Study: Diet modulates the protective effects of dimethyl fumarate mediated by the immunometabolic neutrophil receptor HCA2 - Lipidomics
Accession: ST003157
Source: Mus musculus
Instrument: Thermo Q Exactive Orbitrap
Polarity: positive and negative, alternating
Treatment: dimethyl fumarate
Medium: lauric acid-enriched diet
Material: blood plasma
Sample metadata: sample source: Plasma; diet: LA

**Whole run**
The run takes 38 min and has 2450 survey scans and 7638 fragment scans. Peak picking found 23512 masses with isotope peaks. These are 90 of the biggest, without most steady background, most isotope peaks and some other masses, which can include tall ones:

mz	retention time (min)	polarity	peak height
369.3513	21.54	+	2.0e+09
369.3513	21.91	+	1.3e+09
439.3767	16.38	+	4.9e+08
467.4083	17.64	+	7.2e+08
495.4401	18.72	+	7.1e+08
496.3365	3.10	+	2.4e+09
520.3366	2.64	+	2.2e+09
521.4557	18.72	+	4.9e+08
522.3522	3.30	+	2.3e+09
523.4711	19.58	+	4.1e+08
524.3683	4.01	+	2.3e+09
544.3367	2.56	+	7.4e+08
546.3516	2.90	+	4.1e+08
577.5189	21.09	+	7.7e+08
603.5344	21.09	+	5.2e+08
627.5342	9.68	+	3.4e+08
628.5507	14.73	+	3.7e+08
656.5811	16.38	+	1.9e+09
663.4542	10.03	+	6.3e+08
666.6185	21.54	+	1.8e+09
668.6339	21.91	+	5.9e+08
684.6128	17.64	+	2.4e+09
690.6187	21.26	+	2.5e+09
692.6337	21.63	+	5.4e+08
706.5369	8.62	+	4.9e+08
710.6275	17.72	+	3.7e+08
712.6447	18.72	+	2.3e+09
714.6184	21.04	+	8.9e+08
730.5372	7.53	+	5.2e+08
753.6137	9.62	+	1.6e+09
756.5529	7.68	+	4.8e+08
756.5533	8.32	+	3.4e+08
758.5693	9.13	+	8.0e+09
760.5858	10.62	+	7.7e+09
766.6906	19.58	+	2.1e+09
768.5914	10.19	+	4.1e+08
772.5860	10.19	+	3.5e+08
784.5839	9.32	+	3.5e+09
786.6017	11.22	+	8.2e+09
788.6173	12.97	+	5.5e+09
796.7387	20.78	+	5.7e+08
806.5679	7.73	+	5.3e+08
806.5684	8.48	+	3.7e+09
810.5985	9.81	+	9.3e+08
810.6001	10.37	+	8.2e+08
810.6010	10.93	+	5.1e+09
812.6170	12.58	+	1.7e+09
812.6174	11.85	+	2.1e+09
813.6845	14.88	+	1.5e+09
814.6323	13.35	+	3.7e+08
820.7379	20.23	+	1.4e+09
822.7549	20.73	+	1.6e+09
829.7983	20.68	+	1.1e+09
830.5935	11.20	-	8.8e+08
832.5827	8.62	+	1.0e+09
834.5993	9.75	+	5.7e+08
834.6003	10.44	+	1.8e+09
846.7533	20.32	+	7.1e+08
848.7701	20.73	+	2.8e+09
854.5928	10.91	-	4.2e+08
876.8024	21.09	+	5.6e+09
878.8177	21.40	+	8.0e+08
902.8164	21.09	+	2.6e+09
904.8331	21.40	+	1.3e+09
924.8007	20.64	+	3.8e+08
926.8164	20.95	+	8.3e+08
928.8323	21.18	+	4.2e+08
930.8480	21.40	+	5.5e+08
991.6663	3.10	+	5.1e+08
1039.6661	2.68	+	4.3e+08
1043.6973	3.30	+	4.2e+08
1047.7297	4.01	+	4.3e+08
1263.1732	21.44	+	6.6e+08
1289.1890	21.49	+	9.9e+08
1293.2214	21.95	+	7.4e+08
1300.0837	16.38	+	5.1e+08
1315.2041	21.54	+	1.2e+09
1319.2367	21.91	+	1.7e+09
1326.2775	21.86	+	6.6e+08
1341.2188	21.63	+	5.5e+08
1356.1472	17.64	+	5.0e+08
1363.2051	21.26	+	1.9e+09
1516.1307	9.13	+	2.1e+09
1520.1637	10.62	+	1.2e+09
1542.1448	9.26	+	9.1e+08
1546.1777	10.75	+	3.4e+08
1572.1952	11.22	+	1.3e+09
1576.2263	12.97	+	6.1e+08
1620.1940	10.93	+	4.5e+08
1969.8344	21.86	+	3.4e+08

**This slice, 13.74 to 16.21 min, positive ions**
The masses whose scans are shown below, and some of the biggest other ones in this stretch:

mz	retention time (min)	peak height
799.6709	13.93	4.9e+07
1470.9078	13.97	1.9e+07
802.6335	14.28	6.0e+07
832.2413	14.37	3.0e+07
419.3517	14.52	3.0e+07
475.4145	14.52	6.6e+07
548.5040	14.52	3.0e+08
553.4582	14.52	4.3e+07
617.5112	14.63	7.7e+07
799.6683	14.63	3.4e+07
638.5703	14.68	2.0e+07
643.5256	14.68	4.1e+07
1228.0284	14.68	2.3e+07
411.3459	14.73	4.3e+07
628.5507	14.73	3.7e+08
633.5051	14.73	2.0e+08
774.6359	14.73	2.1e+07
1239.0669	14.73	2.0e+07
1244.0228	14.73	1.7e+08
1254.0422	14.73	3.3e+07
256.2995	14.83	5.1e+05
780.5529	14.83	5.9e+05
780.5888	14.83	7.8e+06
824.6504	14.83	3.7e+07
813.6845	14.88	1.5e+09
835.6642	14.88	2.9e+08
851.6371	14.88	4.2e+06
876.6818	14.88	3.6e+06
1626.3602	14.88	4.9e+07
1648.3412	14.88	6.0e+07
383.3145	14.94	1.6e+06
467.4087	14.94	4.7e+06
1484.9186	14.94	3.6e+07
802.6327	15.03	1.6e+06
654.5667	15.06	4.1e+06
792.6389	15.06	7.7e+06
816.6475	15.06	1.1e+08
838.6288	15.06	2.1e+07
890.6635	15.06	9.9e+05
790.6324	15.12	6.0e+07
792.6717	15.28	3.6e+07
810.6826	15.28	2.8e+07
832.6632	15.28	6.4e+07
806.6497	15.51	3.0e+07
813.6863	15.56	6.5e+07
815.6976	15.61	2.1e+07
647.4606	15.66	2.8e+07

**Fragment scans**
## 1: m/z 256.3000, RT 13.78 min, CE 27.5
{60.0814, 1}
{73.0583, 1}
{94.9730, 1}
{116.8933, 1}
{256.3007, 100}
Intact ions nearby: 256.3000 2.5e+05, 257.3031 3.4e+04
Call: The ion is C17H38N+.

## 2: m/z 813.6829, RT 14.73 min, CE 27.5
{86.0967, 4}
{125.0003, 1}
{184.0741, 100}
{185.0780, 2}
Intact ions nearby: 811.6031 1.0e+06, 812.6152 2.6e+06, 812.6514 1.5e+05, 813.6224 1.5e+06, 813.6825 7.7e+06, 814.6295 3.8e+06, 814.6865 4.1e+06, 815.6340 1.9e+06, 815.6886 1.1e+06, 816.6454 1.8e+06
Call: [M+H]+ of SM 42:2;O2, C47H93N2O6P. Estimated probability 0.95.
Peak formulas, by exact mass:
  184.0741: C5H15NO4P+

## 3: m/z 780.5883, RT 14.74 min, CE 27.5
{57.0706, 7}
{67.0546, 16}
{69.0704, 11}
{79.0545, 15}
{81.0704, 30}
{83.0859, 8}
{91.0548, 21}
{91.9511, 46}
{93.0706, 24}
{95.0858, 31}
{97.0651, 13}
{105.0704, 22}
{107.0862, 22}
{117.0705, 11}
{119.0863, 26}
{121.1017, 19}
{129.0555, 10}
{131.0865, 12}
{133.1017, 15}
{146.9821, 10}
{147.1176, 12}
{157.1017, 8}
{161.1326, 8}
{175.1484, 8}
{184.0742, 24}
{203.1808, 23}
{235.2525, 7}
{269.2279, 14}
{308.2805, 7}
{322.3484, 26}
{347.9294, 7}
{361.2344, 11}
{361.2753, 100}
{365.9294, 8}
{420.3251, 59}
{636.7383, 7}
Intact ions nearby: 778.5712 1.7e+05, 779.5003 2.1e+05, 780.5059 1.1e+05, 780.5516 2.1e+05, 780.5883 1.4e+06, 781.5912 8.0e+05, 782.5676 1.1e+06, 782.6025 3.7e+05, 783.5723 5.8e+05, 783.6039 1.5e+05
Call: The ion is C45H83NO7P+. Estimated probability 1.00. Class: Glycerophospholipids.
Peak formulas, by exact mass:
  57.0706: C4H9+
  67.0546: C5H7+
  69.0704: C5H9+
  79.0545: C6H7+
  81.0704: C6H9+
  83.0859: C6H11+
  91.0548: C7H7+
  93.0706: C7H9+
  95.0858: C7H11+
  97.0651: C6H9O+
  105.0704: C8H9+
  107.0862: C8H11+
  117.0705: C9H9+
  119.0863: C9H11+
  121.1017: C9H13+
  129.0555: C6H9O3+
  131.0865: C10H11+
  133.1017: C10H13+
  147.1176: C11H15+
  157.1017: C12H13+
  161.1326: C12H17+
  175.1484: C13H19+
  184.0742: C5H15NO4P+
  203.1808: C15H23+
  269.2279: C20H29+
  322.3484: C22H44N+
  361.2753: C23H37O3+

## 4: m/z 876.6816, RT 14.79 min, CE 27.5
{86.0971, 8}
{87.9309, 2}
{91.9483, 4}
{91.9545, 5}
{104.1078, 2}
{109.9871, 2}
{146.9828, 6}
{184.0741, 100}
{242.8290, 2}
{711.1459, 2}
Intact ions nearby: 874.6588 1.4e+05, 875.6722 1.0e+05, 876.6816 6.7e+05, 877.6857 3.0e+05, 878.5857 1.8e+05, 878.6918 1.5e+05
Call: [M+H]+ of PC O-44:6, C52H94NO7P. Estimated probability 0.95.
Peak formulas, by exact mass:
  86.0971: C5H12N+
  184.0741: C5H15NO4P+

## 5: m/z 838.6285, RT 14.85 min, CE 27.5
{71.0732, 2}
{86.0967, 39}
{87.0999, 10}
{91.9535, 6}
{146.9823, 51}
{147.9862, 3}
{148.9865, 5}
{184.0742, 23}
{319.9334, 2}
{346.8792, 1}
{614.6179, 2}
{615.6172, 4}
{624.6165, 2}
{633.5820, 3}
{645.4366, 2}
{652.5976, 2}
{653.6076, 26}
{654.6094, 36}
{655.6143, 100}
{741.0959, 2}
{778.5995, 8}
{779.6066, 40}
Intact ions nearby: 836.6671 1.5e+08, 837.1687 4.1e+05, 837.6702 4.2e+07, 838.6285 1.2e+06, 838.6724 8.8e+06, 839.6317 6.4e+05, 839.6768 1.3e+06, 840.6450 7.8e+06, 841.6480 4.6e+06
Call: [M+Na]+ of PC 38:1, C46H90NO8P. This ion alone may not settle the call. Estimated probability 0.91.
Peak formulas, by exact mass:
  86.0967: C5H12N+
  146.9823: C2H5NaO4P+
  653.6076: C41H81O5+
  655.6143: C41H84O3P+

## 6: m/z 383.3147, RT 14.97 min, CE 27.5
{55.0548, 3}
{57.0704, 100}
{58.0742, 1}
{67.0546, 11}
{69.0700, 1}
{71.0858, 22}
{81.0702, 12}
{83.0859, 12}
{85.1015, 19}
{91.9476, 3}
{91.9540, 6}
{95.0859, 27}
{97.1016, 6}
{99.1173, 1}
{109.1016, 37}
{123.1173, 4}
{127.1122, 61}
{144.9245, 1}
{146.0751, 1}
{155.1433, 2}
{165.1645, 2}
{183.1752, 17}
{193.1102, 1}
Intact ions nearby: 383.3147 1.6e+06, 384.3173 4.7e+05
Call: Tentative composition C23H43O4+.
Peak formulas, by exact mass:
  57.0704: C4H9+
  67.0546: C5H7+
  71.0858: C5H11+
  81.0702: C6H9+
  83.0859: C6H11+
  85.1015: C6H13+
  95.0859: C7H11+
  97.1016: C7H13+
  109.1016: C8H13+
  123.1173: C9H15+
  127.1122: C8H15O+
  183.1752: C12H23O+

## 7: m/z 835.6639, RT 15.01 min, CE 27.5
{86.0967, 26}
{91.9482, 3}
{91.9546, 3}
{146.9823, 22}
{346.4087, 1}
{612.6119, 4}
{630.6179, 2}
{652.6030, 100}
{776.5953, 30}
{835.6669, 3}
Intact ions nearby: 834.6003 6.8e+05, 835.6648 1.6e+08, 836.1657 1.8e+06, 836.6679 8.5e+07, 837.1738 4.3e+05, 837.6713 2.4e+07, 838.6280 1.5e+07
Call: This mass peaks at the same time as that of scan 2, and the two masses fit one molecule, C47H93N2O6P, as [M+H]+ there and [M+Na]+ here. [M+Na]+ of SM 42:2;O2, C47H93N2O6P. Estimated probability 0.96.
Peak formulas, by exact mass:
  86.0967: C5H12N+
  146.9823: C2H5NaO4P+
  776.5953: C44H84NNaO6P+ (loss of C3H9N)
  835.6669: C47H93N2NaO6P+ (precursor)

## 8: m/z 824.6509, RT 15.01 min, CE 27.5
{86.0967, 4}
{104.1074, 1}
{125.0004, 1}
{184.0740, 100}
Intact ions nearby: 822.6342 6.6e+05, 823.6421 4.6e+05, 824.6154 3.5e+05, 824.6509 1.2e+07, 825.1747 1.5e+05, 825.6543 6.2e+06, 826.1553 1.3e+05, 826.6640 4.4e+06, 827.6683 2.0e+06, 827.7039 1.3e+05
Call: [M+H]+ of PC O-40:4, C48H90NO7P. Estimated probability 0.93.
Peak formulas, by exact mass:
  184.0740: C5H15NO4P+

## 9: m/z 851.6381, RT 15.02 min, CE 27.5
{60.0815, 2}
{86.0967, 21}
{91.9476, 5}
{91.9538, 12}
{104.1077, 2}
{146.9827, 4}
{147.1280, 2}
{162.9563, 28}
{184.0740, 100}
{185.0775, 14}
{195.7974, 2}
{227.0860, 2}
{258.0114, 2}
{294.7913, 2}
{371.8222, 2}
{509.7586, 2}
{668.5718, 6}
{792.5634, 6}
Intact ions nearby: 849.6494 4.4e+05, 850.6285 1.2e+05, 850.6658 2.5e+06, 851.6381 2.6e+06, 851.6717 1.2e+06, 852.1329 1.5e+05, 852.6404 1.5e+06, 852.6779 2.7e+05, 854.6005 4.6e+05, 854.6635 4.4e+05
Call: This mass peaks at the same time as that of scan 2, and together they fit one molecule, C47H93N2O6P, as [M+H]+ there and [M+K]+ here. [M+K]+ of SM 42:2;O2, C47H93N2O6P. This ion alone may not settle the call. Estimated probability 0.93.
Peak formulas, by exact mass:
  86.0967: C5H12N+
  162.9563: C2H5KO4P+
  792.5634: C44H84KNO6P+ (loss of C3H9N)

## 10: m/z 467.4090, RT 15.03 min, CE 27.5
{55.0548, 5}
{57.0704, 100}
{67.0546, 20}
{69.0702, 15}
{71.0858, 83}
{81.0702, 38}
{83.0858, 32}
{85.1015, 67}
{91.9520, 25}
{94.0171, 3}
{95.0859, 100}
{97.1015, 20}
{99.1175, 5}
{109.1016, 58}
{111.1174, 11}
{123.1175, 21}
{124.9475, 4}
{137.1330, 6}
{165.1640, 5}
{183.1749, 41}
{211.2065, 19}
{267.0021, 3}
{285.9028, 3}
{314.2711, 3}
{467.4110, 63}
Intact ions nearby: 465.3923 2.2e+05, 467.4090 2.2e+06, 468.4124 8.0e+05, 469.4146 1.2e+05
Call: Tentative composition C29H55O4+.
Peak formulas, by exact mass:
  55.0548: C4H7+
  57.0704: C4H9+
  67.0546: C5H7+
  69.0702: C5H9+
  71.0858: C5H11+
  81.0702: C6H9+
  83.0858: C6H11+
  85.1015: C6H13+
  95.0859: C7H11+
  97.1015: C7H13+
  99.1175: C7H15+
  109.1016: C8H13+
  111.1174: C8H15+
  123.1175: C9H15+
  137.1330: C10H17+
  165.1640: C12H21+
  183.1749: C12H23O+
  211.2065: C14H27O+
  467.4110: C29H55O4+ (precursor)

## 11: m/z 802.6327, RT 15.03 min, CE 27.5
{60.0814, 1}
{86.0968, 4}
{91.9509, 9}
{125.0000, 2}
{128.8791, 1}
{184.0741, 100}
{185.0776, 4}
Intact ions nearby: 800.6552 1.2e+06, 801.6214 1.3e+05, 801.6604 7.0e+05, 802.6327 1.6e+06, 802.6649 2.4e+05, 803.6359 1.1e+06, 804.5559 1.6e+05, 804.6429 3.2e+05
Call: PC 37:1, C45H88NO8P, [M+H]+; phosphatidylcholine by its class-specific fragments. Sum composition; the individual chains are not resolved.
Peak formulas, by exact mass:
  184.0741: C5H15NO4P+

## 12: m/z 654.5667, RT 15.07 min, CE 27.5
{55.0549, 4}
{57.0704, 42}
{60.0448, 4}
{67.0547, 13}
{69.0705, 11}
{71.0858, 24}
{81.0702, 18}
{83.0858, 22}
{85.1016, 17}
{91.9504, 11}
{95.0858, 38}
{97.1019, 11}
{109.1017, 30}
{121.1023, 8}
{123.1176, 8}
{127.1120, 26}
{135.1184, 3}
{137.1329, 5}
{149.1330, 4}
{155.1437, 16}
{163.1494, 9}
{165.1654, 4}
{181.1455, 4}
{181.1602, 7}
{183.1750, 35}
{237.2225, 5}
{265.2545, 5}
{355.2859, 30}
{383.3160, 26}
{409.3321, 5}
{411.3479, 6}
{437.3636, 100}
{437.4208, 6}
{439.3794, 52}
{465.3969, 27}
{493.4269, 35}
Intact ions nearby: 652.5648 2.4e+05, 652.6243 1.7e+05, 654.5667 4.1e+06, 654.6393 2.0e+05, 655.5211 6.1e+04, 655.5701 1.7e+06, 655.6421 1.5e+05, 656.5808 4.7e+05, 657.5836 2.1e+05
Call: triacylglycerol; TG 36:1; C39H72O6; [M+NH4]+. Sum composition; the individual chains are not resolved.
Peak formulas, by exact mass:
  55.0549: C4H7+
  57.0704: C4H9+
  60.0448: C2H6NO+
  67.0547: C5H7+
  69.0705: C5H9+
  71.0858: C5H11+
  81.0702: C6H9+
  83.0858: C6H11+
  85.1016: C6H13+
  95.0858: C7H11+
  97.1019: C7H13+
  109.1017: C8H13+
  121.1023: C9H13+
  123.1176: C9H15+
  127.1120: C8H15O+
  137.1329: C10H17+
  149.1330: C11H17+
  155.1437: C10H19O+
  163.1494: C12H19+
  181.1602: C12H21O+
  183.1750: C12H23O+
  237.2225: C16H29O+
  265.2545: C18H33O+
  355.2859: C21H39O4+
  383.3160: C23H43O4+
  409.3321: C25H45O4+
  411.3479: C25H47O4+
  437.3636: C27H49O4+
  439.3794: C27H51O4+
  465.3969: C29H53O4+
  493.4269: C31H57O4+

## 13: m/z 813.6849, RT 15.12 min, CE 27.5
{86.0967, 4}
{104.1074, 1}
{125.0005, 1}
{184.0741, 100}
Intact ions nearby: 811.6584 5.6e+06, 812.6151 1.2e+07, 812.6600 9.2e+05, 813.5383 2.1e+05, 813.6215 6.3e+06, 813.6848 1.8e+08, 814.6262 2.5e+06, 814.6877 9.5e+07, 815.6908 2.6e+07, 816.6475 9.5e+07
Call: Ion C47H94N2O6P+, likely [M+H]+ of C47H93N2O6P; structure open. Estimated probability 0.99. Class: Sphingolipids.
Peak formulas, by exact mass:
  184.0741: C5H15NO4P+

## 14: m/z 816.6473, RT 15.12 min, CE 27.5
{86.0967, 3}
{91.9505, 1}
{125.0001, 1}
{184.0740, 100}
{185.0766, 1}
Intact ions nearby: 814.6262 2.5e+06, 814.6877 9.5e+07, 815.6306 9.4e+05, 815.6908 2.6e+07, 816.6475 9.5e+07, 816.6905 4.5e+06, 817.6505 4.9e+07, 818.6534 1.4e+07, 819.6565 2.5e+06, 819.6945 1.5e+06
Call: This mass peaks at the same time as that of scan 5, and the two masses fit one molecule, C46H90NO8P, as [M+Na]+ there and [M+H]+ here. [M+H]+ of PC 38:1, C46H90NO8P (rule-based lipid annotation). Sum composition; the individual chains are not resolved.
Peak formulas, by exact mass:
  184.0740: C5H15NO4P+

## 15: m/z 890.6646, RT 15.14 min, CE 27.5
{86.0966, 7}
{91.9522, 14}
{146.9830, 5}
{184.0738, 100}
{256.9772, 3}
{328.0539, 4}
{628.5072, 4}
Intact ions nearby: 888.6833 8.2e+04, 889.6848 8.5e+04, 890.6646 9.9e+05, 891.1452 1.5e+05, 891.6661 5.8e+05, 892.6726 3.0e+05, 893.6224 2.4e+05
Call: [M+H]+ of PC 44:6, C52H92NO8P. Estimated probability 0.92.
Peak formulas, by exact mass:
  86.0966: C5H12N+
  184.0738: C5H15NO4P+

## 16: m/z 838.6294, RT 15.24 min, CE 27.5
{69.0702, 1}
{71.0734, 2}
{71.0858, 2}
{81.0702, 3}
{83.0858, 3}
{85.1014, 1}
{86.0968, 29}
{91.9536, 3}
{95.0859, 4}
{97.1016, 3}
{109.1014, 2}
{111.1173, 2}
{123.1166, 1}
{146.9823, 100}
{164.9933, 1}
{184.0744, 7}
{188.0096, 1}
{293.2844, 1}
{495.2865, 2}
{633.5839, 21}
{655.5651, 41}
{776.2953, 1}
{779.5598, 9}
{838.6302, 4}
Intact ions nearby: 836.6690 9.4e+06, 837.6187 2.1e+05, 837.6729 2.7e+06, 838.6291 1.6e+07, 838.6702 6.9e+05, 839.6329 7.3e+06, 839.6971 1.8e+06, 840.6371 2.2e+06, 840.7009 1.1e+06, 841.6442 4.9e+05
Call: [M+Na]+ of PC 38:1, C46H90NO8P. This ion alone may not settle the call. Estimated probability 0.91.
Peak formulas, by exact mass:
  86.0968: C5H12N+
  146.9823: C2H5NaO4P+
  779.5598: C43H81NaO8P+ (loss of C3H9N)
  838.6302: C46H90NNaO8P+ (precursor)

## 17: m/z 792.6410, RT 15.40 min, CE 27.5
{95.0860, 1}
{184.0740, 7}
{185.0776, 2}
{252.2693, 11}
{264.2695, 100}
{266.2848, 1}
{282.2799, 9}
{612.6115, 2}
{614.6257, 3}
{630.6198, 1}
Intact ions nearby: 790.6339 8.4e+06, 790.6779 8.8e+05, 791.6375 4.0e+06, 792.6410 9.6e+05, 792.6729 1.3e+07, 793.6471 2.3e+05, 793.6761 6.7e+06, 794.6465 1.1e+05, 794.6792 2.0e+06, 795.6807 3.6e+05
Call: Tentative composition C44H89NO8P+. The selected precursor is its M+2 isotope peak. Estimated probability 0.56. The spectrum may be mixed.

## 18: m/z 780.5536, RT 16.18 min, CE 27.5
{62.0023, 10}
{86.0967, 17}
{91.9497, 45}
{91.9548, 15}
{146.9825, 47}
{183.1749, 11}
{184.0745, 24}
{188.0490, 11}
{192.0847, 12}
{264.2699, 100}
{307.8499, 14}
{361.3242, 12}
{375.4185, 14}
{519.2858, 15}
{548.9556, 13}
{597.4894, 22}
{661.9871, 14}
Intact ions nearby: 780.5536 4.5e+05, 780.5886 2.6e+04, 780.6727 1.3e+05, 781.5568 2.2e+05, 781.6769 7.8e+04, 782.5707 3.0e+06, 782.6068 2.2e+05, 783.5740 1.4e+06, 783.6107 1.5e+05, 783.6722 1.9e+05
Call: [M+Na]+ of PC 34:2, C42H80NO8P. This ion alone may not settle the call. Estimated probability 0.92.
Peak formulas, by exact mass:
  62.0023: C4N+
  86.0967: C5H12N+
  146.9825: C2H5NaO4P+
  183.1749: C12H23O+
  264.2699: C18H34N+

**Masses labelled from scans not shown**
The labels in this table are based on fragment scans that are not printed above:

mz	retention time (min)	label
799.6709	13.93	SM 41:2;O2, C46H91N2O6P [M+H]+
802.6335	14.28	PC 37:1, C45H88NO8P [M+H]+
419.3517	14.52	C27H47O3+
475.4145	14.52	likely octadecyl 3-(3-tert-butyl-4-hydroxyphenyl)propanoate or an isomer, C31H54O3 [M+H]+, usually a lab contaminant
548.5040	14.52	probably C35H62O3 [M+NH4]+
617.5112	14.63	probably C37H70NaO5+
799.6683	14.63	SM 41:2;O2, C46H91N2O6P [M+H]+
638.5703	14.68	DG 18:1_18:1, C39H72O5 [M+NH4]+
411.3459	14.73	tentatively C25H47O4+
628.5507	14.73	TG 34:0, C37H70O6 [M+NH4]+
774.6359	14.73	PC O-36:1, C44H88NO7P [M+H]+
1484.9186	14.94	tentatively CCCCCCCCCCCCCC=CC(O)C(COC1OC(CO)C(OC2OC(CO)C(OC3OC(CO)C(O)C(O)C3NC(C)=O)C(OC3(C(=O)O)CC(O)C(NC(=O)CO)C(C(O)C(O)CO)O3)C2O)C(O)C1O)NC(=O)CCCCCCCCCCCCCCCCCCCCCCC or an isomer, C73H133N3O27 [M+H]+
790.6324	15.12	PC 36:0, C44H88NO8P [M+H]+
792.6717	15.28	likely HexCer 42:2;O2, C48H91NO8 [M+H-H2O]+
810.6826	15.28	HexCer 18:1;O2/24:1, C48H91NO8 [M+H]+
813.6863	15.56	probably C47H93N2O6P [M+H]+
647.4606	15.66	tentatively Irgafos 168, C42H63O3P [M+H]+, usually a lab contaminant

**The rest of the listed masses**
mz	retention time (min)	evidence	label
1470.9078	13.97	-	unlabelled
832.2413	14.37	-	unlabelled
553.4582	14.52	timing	probably [M+Na]+ of the molecule that gives 548.5040 (C35H62O3)
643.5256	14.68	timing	probably [M+Na]+ of the molecule that gives 638.5703 (DG 18:1_18:1)
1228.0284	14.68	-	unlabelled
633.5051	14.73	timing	probably [M+Na]+ of the molecule that gives 628.5507 (TG 34:0)
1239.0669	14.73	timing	probably [2M+NH4]+ of the molecule that gives 628.5507 (TG 34:0)
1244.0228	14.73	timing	probably [2M+Na]+ of the molecule that gives 628.5507 (TG 34:0)
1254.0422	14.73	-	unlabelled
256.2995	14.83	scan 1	probably C17H38N+
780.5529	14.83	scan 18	likely PC 34:2, C42H80NO8P [M+Na]+
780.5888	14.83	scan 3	C45H83NO7P+
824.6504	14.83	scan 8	PC O-40:4, C48H90NO7P [M+H]+
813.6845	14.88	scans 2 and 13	SM 42:2;O2, C47H93N2O6P [M+H]+
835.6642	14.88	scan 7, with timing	probably [M+Na]+ of the molecule that gives 813.6845 (SM 42:2;O2)
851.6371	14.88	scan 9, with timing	probably [M+K]+ of the molecule that gives 813.6845 (SM 42:2;O2)
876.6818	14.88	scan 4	PC O-44:6, C52H94NO7P [M+H]+
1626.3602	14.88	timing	probably [2M+H]+ of the molecule that gives 813.6845 (SM 42:2;O2)
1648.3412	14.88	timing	probably [2M+Na]+ of the molecule that gives 813.6845 (SM 42:2;O2)
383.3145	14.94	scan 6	tentatively C23H43O4+
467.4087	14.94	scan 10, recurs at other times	tentatively C29H55O4+ (perhaps background, or a peak's tail)
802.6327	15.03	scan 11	PC 37:1, C45H88NO8P [M+H]+
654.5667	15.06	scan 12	TG 36:1, C39H72O6 [M+NH4]+
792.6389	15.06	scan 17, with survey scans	probably an isotope peak of 790.6324
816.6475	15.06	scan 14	PC 38:1, C46H90NO8P [M+H]+
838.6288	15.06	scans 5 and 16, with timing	probably [M+Na]+ of the molecule that gives 816.6475 (PC 38:1)
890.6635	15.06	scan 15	PC 44:6, C52H92NO8P [M+H]+
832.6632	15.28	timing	probably [M+Na]+ of the molecule that gives 810.6826 (HexCer 18:1;O2/24:1)
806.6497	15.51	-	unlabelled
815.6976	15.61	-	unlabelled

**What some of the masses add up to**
- At 14.52 min, 2 masses probably come from one molecule, C35H62O3: 548.5040 [M+NH4]+ and 553.4582 [M+Na]+.
- At 14.68 min, 2 masses probably come from one molecule, DG 18:1_18:1 (C39H72O5): 638.5703 [M+NH4]+ and 643.5256 [M+Na]+.
- At 14.73 min, 4 masses probably come from one molecule, TG 34:0 (C37H70O6): 628.5507 [M+NH4]+, 633.5051 [M+Na]+, 1244.0228 [2M+Na]+ and 1239.0669 [2M+NH4]+.
- At 14.88 min, 5 masses probably come from one molecule, SM 42:2;O2 (C47H93N2O6P): 813.6845 [M+H]+, 835.6642 [M+Na]+, 851.6371 [M+K]+, 1626.3602 [2M+H]+ and 1648.3412 [2M+Na]+.
- At 15.06 min, 2 masses probably come from one molecule, PC 38:1 (C46H90NO8P): 816.6475 [M+H]+ and 838.6288 [M+Na]+.
- At 15.28 min, 2 masses probably come from one molecule, HexCer 18:1;O2/24:1 (C48H91NO8): 810.6826 [M+H]+ and 832.6632 [M+Na]+.